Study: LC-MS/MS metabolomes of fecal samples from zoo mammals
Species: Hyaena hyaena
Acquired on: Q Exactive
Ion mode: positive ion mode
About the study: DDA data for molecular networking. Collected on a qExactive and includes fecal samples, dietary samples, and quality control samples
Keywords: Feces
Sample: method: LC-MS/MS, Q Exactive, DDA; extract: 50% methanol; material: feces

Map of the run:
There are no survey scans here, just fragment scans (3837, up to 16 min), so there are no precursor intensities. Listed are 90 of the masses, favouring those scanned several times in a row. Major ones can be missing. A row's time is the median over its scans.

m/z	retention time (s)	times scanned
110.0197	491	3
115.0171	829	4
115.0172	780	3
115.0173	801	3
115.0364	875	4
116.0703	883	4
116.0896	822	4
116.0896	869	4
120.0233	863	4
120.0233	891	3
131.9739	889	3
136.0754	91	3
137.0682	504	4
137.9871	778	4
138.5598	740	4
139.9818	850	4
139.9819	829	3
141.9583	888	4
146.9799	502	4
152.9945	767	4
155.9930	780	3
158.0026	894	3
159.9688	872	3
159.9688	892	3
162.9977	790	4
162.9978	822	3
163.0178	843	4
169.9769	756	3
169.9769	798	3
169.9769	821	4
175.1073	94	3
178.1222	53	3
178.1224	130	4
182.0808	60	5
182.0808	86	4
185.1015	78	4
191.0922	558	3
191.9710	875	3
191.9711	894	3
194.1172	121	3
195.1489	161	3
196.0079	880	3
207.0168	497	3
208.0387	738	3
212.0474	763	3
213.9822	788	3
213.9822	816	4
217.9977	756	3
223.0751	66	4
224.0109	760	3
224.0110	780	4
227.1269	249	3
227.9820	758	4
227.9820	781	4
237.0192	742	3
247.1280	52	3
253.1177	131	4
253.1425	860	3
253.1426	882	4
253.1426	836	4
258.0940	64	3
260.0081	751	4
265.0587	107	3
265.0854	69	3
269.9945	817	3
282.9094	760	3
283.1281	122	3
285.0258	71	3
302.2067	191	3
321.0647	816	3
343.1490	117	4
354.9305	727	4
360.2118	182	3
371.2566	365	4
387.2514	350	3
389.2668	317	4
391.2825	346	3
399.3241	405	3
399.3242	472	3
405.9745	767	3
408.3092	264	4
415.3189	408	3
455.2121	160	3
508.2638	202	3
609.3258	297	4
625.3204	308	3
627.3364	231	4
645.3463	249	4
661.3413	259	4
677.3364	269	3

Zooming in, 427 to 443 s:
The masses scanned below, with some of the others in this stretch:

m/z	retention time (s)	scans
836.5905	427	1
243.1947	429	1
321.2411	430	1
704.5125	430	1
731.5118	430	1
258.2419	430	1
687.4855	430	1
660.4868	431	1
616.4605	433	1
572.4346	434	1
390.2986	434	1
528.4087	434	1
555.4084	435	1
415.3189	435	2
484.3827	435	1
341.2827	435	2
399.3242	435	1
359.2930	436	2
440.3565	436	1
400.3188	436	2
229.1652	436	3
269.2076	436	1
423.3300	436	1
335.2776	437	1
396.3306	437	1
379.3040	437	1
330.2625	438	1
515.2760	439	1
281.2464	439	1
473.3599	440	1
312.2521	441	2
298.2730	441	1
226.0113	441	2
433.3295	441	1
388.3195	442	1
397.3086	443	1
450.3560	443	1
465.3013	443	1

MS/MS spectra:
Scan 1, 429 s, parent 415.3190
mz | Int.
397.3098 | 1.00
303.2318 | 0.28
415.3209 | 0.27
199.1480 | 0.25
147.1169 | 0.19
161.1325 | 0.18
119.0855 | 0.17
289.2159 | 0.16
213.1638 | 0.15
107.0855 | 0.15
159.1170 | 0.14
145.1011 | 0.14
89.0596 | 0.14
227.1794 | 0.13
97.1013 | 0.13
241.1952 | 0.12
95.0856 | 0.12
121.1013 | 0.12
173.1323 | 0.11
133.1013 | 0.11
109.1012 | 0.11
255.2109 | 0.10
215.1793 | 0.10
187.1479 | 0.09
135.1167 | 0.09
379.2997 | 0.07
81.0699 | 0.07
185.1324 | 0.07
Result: Composition C27H43O3+; not identified further.
Peaks:
- 415.3209 = C27H43O3+ precursor
- 397.3098 = C27H41O2+ loss of H2O
- 379.2997 = C27H39O+ loss of 2 H2O
- 303.2318 = C20H31O2+
- 289.2159 = C19H29O2+
- 255.2109 = C19H27+
- 241.1952 = C18H25+
- 227.1794 = C17H23+
- 215.1793 = C16H23+
- 213.1638 = C16H21+
- 199.1480 = C15H19+
- 187.1479 = C14H19+
- 185.1324 = C14H17+
- 173.1323 = C13H17+
- 161.1325 = C12H17+
- 159.1170 = C12H15+
- 147.1169 = C11H15+
- 145.1011 = C11H13+
- 135.1167 = C10H15+
- 133.1013 = C10H13+
- 121.1013 = C9H13+
- 119.0855 = C9H11+
- 109.1012 = C8H13+
- 107.0855 = C8H11+
- 97.1013 = C7H13+
- 95.0856 = C7H11+
- 81.0699 = C6H9+

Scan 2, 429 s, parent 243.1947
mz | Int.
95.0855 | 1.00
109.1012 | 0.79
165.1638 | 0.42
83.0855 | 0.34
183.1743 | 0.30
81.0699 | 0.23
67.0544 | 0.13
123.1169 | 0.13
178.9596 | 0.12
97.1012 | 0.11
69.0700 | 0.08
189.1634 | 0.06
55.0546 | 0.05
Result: Composition C14H27O3+; not identified further.
Peaks:
- 189.1634 = C14H21+ loss of 3 H2O
- 183.1743 = C12H23O+ loss of C2H4O2
- 165.1638 = C12H21+ loss of C2H6O3
- 123.1169 = C9H15+
- 109.1012 = C8H13+
- 97.1012 = C7H13+
- 95.0855 = C7H11+
- 83.0855 = C6H11+
- 81.0699 = C6H9+
- 69.0700 = C5H9+
- 67.0544 = C5H7+
- 55.0546 = C4H7+
Chance of each structure for C14H26O3 [M+H]+:
- 0.15 [(Z)-12-hydroxydodec-9-enyl] acetate, CC(=O)OCCCCCCCCC=CCCO
- 0.85 something else

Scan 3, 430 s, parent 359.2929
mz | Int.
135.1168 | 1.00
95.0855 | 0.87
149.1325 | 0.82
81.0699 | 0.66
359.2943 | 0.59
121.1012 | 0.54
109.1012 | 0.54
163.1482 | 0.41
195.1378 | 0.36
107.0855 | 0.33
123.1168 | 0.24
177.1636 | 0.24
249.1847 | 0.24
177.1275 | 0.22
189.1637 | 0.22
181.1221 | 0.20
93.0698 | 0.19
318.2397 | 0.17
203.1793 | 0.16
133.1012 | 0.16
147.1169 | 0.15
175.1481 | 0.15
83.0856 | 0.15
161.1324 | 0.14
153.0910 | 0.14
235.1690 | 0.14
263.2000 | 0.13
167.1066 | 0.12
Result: Composition C24H39O2+; not identified further. Class: Steroids and steroid derivatives.
Peaks:
- 359.2943 = C24H39O2+ precursor
- 263.2000 = C17H27O2+ loss of C7H12
- 249.1847 = C16H25O2+
- 235.1690 = C15H23O2+
- 203.1793 = C15H23+
- 195.1378 = C12H19O2+
- 189.1637 = C14H21+
- 181.1221 = C11H17O2+
- 177.1636 = C13H21+
- 177.1275 = C12H17O+
- 175.1481 = C13H19+
- 167.1066 = C10H15O2+
- 163.1482 = C12H19+
- 161.1324 = C12H17+
- 153.0910 = C9H13O2+
- 149.1325 = C11H17+
- 147.1169 = C11H15+
- 135.1168 = C10H15+
- 133.1012 = C10H13+
- 123.1168 = C9H15+
- 121.1012 = C9H13+
- 109.1012 = C8H13+
- 107.0855 = C8H11+
- 95.0855 = C7H11+
- 93.0698 = C7H9+
- 83.0856 = C6H11+
- 81.0699 = C6H9+

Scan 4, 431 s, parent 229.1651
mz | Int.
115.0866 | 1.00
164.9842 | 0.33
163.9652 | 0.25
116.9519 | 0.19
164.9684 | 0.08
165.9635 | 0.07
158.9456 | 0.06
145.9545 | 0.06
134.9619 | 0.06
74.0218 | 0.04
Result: Composition C10H21N4O2+; not identified further.
Peaks:
- 115.0866 = C5H11N2O+

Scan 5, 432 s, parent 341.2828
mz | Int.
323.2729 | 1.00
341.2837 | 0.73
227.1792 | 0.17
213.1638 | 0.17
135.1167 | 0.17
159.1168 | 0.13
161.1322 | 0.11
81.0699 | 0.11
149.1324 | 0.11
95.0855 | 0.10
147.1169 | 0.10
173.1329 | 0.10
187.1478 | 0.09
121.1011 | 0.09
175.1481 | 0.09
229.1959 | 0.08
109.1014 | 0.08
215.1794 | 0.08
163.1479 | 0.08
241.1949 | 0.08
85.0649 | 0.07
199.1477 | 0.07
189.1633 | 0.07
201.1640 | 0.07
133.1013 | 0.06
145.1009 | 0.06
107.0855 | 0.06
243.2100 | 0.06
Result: Composition C24H37O+; not identified further. Class: Steroids and steroid derivatives.
Peaks:
- 341.2837 = C24H37O+ precursor
- 323.2729 = C24H35+ loss of H2O
- 243.2100 = C18H27+ loss of C6H10O
- 241.1949 = C18H25+
- 229.1959 = C17H25+
- 227.1792 = C17H23+
- 215.1794 = C16H23+
- 213.1638 = C16H21+
- 201.1640 = C15H21+
- 199.1477 = C15H19+
- 189.1633 = C14H21+
- 187.1478 = C14H19+
- 175.1481 = C13H19+
- 173.1329 = C13H17+
- 163.1479 = C12H19+
- 161.1322 = C12H17+
- 159.1168 = C12H15+
- 149.1324 = C11H17+
- 147.1169 = C11H15+
- 145.1009 = C11H13+
- 135.1167 = C10H15+
- 133.1013 = C10H13+
- 121.1011 = C9H13+
- 109.1014 = C8H13+
- 107.0855 = C8H11+
- 95.0855 = C7H11+
- 85.0649 = C5H9O+
- 81.0699 = C6H9+

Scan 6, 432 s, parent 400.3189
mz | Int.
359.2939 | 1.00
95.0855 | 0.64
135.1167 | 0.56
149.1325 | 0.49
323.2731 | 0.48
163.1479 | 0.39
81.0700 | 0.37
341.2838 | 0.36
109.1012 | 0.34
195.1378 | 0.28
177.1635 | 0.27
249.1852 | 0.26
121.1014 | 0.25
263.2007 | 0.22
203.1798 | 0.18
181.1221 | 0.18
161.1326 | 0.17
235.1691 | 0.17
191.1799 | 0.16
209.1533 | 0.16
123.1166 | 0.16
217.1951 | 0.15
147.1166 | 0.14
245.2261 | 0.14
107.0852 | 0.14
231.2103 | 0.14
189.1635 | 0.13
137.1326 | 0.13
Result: Composition C26H42NO2+; not identified further. Class: Steroids and steroid derivatives.
Peaks:
- 359.2939 = C24H39O2+ loss of C2H3N
- 341.2838 = C24H37O+ loss of C2H5NO
- 323.2731 = C24H35+ loss of C2H7NO2
- 263.2007 = C17H27O2+
- 249.1852 = C16H25O2+
- 245.2261 = C18H29+
- 235.1691 = C15H23O2+
- 231.2103 = C17H27+
- 217.1951 = C16H25+
- 209.1533 = C13H21O2+
- 203.1798 = C15H23+
- 195.1378 = C12H19O2+
- 191.1799 = C14H23+
- 189.1635 = C14H21+
- 181.1221 = C11H17O2+
- 177.1635 = C13H21+
- 163.1479 = C12H19+
- 161.1326 = C12H17+
- 149.1325 = C11H17+
- 147.1166 = C11H15+
- 137.1326 = C10H17+
- 135.1167 = C10H15+
- 123.1166 = C9H15+
- 121.1014 = C9H13+
- 109.1012 = C8H13+
- 107.0852 = C8H11+
- 95.0855 = C7H11+
- 81.0700 = C6H9+

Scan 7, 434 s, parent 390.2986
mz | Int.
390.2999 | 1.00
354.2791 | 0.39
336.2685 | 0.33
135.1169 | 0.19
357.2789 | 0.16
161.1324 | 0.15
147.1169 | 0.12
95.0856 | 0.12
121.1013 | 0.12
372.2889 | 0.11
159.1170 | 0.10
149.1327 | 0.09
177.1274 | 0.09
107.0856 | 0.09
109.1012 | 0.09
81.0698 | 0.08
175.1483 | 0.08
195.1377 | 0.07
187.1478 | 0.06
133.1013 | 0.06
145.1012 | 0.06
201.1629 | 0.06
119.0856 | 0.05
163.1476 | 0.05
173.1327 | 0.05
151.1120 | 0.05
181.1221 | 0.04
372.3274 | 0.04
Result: Composition C24H40NO3+; not identified further. Class: Steroids and steroid derivatives.
Peaks:
- 390.2999 = C24H40NO3+ precursor
- 372.2889 = C24H38NO2+ loss of H2O
- 354.2791 = C24H36NO+ loss of 2 H2O
- 336.2685 = C24H34N+ loss of 3 H2O
- 201.1629 = C15H21+
- 195.1377 = C12H19O2+
- 187.1478 = C14H19+
- 181.1221 = C11H17O2+
- 177.1274 = C12H17O+
- 175.1483 = C13H19+
- 173.1327 = C13H17+
- 163.1476 = C12H19+
- 161.1324 = C12H17+
- 159.1170 = C12H15+
- 151.1120 = C10H15O+
- 149.1327 = C11H17+
- 147.1169 = C11H15+
- 145.1012 = C11H13+
- 135.1169 = C10H15+
- 133.1013 = C10H13+
- 121.1013 = C9H13+
- 119.0856 = C9H11+
- 109.1012 = C8H13+
- 107.0856 = C8H11+
- 95.0856 = C7H11+
- 81.0698 = C6H9+

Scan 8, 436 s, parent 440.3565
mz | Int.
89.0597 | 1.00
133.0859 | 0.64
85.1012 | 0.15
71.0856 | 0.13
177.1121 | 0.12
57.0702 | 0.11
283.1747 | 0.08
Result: Tentatively CCCCCCCCCCOCCOCCOCCOCCOCCOCCO or a related isomer (C22H46O7, [M+NH4]+). Class: Organooxygen compounds.
Peaks:
- 283.1747 = C12H27O7+
- 177.1121 = C8H17O4+
- 133.0859 = C6H13O3+
- 89.0597 = C4H9O2+
- 85.1012 = C6H13+
- 71.0856 = C5H11+
- 57.0702 = C4H9+

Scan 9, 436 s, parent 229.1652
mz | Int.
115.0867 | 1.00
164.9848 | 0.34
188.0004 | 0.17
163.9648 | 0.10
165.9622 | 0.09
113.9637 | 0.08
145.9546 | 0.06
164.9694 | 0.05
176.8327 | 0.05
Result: Composition C10H21N4O2+; not identified further.
Peaks:
- 115.0867 = C5H11N2O+

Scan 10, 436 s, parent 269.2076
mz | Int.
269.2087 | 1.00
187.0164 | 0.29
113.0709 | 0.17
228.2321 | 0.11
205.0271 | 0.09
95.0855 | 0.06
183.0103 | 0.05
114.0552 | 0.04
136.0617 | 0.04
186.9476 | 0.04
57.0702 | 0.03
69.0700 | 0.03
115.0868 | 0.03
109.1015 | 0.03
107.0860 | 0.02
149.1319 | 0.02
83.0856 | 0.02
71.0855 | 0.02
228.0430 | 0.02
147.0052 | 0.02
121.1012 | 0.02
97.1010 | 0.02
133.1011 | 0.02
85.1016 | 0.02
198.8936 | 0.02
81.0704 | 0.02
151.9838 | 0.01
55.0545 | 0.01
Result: Low-mass fragments fit 85.1016 C6H13+, 71.0855 C5H11+, 69.0700 C5H9+, 57.0702 C4H9+, 55.0545 C4H7+.

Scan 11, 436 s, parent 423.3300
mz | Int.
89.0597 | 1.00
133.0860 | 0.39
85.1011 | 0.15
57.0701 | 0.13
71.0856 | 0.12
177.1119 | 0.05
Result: Comes out with scan 8, and together they fit one molecule, C22H46O7, as [M+NH4]+ there and [M+H]+ here. Tentatively CCCCCCCCCCOCCOCCOCCOCCOCCOCCO or a related isomer (C22H46O7, [M+H]+). Class: Organooxygen compounds.
Peaks:
- 177.1119 = C8H17O4+
- 133.0860 = C6H13O3+
- 89.0597 = C4H9O2+
- 85.1011 = C6H13+
- 71.0856 = C5H11+
- 57.0701 = C4H9+

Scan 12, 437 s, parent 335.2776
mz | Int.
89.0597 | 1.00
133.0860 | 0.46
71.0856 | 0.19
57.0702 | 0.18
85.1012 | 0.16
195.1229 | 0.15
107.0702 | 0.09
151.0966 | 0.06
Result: Tentatively 2-[2-[2-(2-decoxyethoxy)ethoxy]ethoxy]ethanol, CCCCCCCCCCOCCOCCOCCOCCO or a related isomer (C18H38O5, [M+H]+). Class: Organooxygen compounds.
Peaks:
- 195.1229 = C8H19O5+
- 151.0966 = C6H15O4+
- 107.0702 = C4H11O3+
- 85.1012 = C6H13+
- 71.0856 = C5H11+
- 57.0702 = C4H9+

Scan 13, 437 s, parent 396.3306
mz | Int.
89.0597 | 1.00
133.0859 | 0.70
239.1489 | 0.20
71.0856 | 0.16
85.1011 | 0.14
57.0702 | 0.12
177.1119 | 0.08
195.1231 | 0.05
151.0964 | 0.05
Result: Tentatively 2-[2-[2-[2-(2-decoxyethoxy)ethoxy]ethoxy]ethoxy]ethanol, CCCCCCCCCCOCCOCCOCCOCCOCCO or a related isomer (C20H42O6, [M+NH4]+).
Peaks:
- 239.1489 = C10H23O6+
- 195.1231 = C8H19O5+
- 177.1119 = C8H17O4+
- 151.0964 = C6H15O4+
- 133.0859 = C6H13O3+
- 89.0597 = C4H9O2+
- 85.1011 = C6H13+
- 71.0856 = C5H11+
- 57.0702 = C4H9+

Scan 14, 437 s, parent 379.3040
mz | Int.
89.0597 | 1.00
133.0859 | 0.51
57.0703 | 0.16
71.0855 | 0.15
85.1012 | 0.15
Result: Elutes with scan 13, and the two masses fit one molecule, C20H42O6, as [M+NH4]+ there and [M+H]+ here. Tentatively 2-[2-[2-[2-(2-decoxyethoxy)ethoxy]ethoxy]ethoxy]ethanol, CCCCCCCCCCOCCOCCOCCOCCOCCO or a related isomer (C20H42O6, [M+H]+).
Peaks:
- 133.0859 = C6H13O3+
- 89.0597 = C4H9O2+
- 85.1012 = C6H13+
- 71.0855 = C5H11+
- 57.0703 = C4H9+

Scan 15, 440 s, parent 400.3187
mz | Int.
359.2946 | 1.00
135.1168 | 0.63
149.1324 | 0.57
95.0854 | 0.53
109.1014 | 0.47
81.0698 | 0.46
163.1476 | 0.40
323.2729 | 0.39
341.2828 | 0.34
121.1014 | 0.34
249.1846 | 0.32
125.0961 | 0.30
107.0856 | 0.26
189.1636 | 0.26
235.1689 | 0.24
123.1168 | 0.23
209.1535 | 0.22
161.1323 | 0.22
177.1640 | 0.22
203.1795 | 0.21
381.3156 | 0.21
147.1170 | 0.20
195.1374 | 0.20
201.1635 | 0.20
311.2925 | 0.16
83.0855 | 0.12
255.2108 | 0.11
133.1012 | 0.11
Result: Composition C26H42NO2+; not identified further.
Peaks:
- 359.2946 = C24H39O2+ loss of C2H3N
- 341.2828 = C24H37O+ loss of C2H5NO
- 323.2729 = C24H35+ loss of C2H7NO2
- 255.2108 = C19H27+
- 249.1846 = C16H25O2+
- 235.1689 = C15H23O2+
- 209.1535 = C13H21O2+
- 203.1795 = C15H23+
- 201.1635 = C15H21+
- 195.1374 = C12H19O2+
- 189.1636 = C14H21+
- 177.1640 = C13H21+
- 163.1476 = C12H19+
- 161.1323 = C12H17+
- 149.1324 = C11H17+
- 147.1170 = C11H15+
- 135.1168 = C10H15+
- 133.1012 = C10H13+
- 125.0961 = C8H13O+
- 123.1168 = C9H15+
- 121.1014 = C9H13+
- 109.1014 = C8H13+
- 107.0856 = C8H11+
- 95.0854 = C7H11+
- 83.0855 = C6H11+
- 81.0698 = C6H9+

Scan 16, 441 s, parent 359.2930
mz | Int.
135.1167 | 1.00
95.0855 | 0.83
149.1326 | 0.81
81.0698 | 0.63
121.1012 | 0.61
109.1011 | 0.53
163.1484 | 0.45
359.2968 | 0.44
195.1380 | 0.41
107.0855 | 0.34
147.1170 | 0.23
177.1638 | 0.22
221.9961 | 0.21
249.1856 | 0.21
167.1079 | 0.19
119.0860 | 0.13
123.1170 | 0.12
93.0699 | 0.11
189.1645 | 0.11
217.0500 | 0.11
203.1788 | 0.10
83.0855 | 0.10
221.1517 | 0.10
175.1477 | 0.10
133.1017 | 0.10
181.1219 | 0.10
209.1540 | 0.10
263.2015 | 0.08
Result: Composition C24H39O2+; not identified further. Class: Steroids and steroid derivatives.
Peaks:
- 359.2968 = C24H39O2+ precursor
- 263.2015 = C17H27O2+ loss of C7H12
- 249.1856 = C16H25O2+
- 209.1540 = C13H21O2+
- 203.1788 = C15H23+
- 195.1380 = C12H19O2+
- 189.1645 = C14H21+
- 181.1219 = C11H17O2+
- 177.1638 = C13H21+
- 175.1477 = C13H19+
- 163.1484 = C12H19+
- 149.1326 = C11H17+
- 147.1170 = C11H15+
- 135.1167 = C10H15+
- 133.1017 = C10H13+
- 123.1170 = C9H15+
- 121.1012 = C9H13+
- 119.0860 = C9H11+
- 109.1011 = C8H13+
- 107.0855 = C8H11+
- 95.0855 = C7H11+
- 93.0699 = C7H9+
- 83.0855 = C6H11+
- 81.0698 = C6H9+

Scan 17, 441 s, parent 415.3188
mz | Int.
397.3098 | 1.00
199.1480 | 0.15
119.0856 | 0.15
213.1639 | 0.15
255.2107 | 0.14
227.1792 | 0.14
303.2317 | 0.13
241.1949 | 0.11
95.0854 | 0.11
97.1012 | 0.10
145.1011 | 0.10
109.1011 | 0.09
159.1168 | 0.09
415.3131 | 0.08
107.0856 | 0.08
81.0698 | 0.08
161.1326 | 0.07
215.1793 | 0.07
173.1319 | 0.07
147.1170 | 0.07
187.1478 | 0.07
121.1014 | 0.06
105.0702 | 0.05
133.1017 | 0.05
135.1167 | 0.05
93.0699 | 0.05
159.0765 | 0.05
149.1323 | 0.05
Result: Composition C27H43O3+; not identified further. Class: Steroids and steroid derivatives.
Peaks:
- 397.3098 = C27H41O2+ loss of H2O
- 303.2317 = C20H31O2+
- 255.2107 = C19H27+
- 241.1949 = C18H25+
- 227.1792 = C17H23+
- 215.1793 = C16H23+
- 213.1639 = C16H21+
- 199.1480 = C15H19+
- 187.1478 = C14H19+
- 173.1319 = C13H17+
- 161.1326 = C12H17+
- 159.1168 = C12H15+
- 149.1323 = C11H17+
- 147.1170 = C11H15+
- 145.1011 = C11H13+
- 135.1167 = C10H15+
- 133.1017 = C10H13+
- 121.1014 = C9H13+
- 119.0856 = C9H11+
- 109.1011 = C8H13+
- 107.0856 = C8H11+
- 105.0702 = C8H9+
- 97.1012 = C7H13+
- 95.0854 = C7H11+
- 93.0699 = C7H9+
- 81.0698 = C6H9+

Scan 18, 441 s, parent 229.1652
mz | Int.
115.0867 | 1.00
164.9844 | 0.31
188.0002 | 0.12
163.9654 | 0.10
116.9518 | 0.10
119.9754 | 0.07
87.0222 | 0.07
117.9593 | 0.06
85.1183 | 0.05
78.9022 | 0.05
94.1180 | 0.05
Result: Composition C10H21N4O2+; not identified further.
Peaks:
- 115.0867 = C5H11N2O+

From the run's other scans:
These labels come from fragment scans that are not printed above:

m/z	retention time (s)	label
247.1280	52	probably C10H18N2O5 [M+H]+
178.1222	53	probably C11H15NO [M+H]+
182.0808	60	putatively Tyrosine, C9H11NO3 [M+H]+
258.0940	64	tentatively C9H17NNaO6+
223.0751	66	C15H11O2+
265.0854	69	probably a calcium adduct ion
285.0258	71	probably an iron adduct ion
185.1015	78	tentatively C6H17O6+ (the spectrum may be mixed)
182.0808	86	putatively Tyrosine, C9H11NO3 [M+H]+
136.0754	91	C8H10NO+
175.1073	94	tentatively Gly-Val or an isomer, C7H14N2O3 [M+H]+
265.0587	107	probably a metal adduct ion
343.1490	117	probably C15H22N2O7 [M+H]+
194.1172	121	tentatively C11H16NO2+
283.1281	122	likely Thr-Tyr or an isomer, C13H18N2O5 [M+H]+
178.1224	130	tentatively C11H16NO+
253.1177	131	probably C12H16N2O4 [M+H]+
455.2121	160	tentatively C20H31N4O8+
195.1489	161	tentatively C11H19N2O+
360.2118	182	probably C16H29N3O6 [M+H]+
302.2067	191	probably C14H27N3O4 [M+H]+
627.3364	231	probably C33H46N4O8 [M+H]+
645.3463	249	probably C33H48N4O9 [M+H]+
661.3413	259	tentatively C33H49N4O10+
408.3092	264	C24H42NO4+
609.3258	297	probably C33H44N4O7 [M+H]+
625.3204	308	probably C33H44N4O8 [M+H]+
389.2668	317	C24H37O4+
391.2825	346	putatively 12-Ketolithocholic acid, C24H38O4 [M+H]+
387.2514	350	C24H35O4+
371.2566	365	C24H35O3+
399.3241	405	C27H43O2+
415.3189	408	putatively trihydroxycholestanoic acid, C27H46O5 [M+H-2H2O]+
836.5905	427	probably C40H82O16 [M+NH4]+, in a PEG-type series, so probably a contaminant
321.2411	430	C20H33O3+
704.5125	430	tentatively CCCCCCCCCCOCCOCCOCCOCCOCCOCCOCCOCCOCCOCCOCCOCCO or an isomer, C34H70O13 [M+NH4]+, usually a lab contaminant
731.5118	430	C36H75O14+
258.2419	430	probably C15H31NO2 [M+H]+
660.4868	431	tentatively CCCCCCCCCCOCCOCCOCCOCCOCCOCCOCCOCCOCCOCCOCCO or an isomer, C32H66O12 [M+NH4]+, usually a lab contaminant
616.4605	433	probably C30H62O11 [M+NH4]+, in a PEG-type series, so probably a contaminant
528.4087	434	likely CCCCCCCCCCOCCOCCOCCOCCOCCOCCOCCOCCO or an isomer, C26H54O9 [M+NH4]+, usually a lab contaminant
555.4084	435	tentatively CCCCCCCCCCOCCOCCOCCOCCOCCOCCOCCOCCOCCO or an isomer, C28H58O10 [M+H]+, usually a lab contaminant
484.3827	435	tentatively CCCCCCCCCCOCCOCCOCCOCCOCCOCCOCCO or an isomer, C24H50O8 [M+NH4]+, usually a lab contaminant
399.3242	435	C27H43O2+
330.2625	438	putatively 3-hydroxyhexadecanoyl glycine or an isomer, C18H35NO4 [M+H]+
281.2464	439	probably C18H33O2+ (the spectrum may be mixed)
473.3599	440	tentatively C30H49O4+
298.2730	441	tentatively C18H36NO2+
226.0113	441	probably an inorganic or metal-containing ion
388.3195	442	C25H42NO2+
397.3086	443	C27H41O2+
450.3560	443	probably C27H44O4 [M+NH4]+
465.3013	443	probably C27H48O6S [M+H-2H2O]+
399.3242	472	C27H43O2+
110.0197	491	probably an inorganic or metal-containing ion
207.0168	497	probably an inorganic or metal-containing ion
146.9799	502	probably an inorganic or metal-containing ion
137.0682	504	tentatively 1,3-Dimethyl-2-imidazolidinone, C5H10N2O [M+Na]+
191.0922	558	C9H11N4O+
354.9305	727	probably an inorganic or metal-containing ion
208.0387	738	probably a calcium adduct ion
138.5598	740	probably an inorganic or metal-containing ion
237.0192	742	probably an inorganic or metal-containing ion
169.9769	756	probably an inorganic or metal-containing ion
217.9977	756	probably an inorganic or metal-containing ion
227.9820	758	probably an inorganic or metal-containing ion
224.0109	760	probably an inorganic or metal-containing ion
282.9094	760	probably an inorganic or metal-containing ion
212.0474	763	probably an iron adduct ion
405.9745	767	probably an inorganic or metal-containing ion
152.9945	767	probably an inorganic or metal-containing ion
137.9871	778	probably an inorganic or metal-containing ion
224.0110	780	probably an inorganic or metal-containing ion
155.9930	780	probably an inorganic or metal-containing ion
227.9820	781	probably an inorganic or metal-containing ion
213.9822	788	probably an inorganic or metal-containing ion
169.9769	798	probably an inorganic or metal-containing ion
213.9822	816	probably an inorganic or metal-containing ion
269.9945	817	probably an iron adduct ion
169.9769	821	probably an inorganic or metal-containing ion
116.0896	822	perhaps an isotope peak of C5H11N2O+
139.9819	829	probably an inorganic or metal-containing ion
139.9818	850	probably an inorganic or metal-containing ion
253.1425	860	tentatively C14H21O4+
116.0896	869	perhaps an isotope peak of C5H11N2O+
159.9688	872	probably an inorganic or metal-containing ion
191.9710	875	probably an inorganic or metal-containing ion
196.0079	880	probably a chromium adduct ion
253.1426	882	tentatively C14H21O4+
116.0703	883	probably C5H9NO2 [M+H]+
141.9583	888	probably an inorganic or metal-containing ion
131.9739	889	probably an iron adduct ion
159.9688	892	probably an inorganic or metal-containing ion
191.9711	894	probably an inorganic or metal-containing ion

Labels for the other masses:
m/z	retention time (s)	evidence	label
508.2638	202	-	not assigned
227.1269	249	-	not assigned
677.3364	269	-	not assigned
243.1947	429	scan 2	C14H27O3+
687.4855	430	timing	probably [M+H]+ of the molecule that gives 704.5125 (C34H70O13), usually a lab contaminant
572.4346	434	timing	probably [M+NH4]+ of the molecule that gives 555.4084 (tentatively CCCCCCCCCCOCCOCCOCCOCCOCCOCCOCCOCCOCCO or an isomer), usually a lab contaminant
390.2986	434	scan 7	C24H40NO3+
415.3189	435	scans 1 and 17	C27H43O3+
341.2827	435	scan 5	C24H37O+
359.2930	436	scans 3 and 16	C24H39O2+
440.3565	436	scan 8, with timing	probably [M+NH4]+ of the molecule that gives 423.3300 (tentatively CCCCCCCCCCOCCOCCOCCOCCOCCOCCO or an isomer), usually a lab contaminant
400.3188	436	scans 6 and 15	C26H42NO2+
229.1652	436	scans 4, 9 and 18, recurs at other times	C10H21N4O2+ (perhaps background, or a peak's tail)
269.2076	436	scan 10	not assigned
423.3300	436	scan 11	tentatively CCCCCCCCCCOCCOCCOCCOCCOCCOCCO or an isomer, C22H46O7 [M+H]+, usually a lab contaminant
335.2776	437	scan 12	tentatively 2-[2-[2-(2-decoxyethoxy)ethoxy]ethoxy]ethanol or an isomer, C18H38O5 [M+H]+, usually a lab contaminant
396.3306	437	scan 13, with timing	probably [M+NH4]+ of the molecule that gives 379.3040 (C20H42O6), usually a lab contaminant
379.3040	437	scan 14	tentatively 2-[2-[2-[2-(2-decoxyethoxy)ethoxy]ethoxy]ethoxy]ethanol or an isomer, C20H42O6 [M+H]+, usually a lab contaminant
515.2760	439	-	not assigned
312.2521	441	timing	probably [M+H-H2O]+ of the molecule that gives 330.2625 (putatively 3-hydroxyhexadecanoyl glycine or an isomer)
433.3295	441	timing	probably [M+H]+ of the molecule that gives 450.3560 (C27H44O4)
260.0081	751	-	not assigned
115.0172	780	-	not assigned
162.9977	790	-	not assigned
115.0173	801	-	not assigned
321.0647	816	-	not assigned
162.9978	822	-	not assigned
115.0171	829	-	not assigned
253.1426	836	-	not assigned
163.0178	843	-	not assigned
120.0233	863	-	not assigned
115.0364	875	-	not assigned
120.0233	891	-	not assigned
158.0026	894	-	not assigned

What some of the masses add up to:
- At 430 s, 2 masses probably come from one molecule, tentatively CCCCCCCCCCOCCOCCOCCOCCOCCOCCOCCOCCOCCOCCOCCOCCO or an isomer (C34H70O13), usually a lab contaminant: 704.5125 [M+NH4]+ and 687.4855 [M+H]+.
- At 435 s, 2 masses probably come from one molecule, tentatively CCCCCCCCCCOCCOCCOCCOCCOCCOCCOCCOCCOCCO or an isomer (C28H58O10), usually a lab contaminant: 555.4084 [M+H]+ and 572.4346 [M+NH4]+.
- At 436 s, 2 masses probably come from one molecule, tentatively CCCCCCCCCCOCCOCCOCCOCCOCCOCCO or an isomer (C22H46O7), usually a lab contaminant: 423.3300 [M+H]+ and 440.3565 [M+NH4]+.
- At 437 s, 2 masses probably come from one molecule, tentatively 2-[2-[2-[2-(2-decoxyethoxy)ethoxy]ethoxy]ethoxy]ethanol or an isomer (C20H42O6), usually a lab contaminant: 379.3040 [M+H]+ and 396.3306 [M+NH4]+.
- At 438 s, 2 masses probably come from one molecule, putatively 3-hydroxyhexadecanoyl glycine or an isomer (C18H35NO4): 330.2625 [M+H]+ and 312.2521 [M+H-H2O]+.
- At 443 s, 2 masses probably come from one molecule, C27H44O4: 450.3560 [M+NH4]+ and 433.3295 [M+H]+.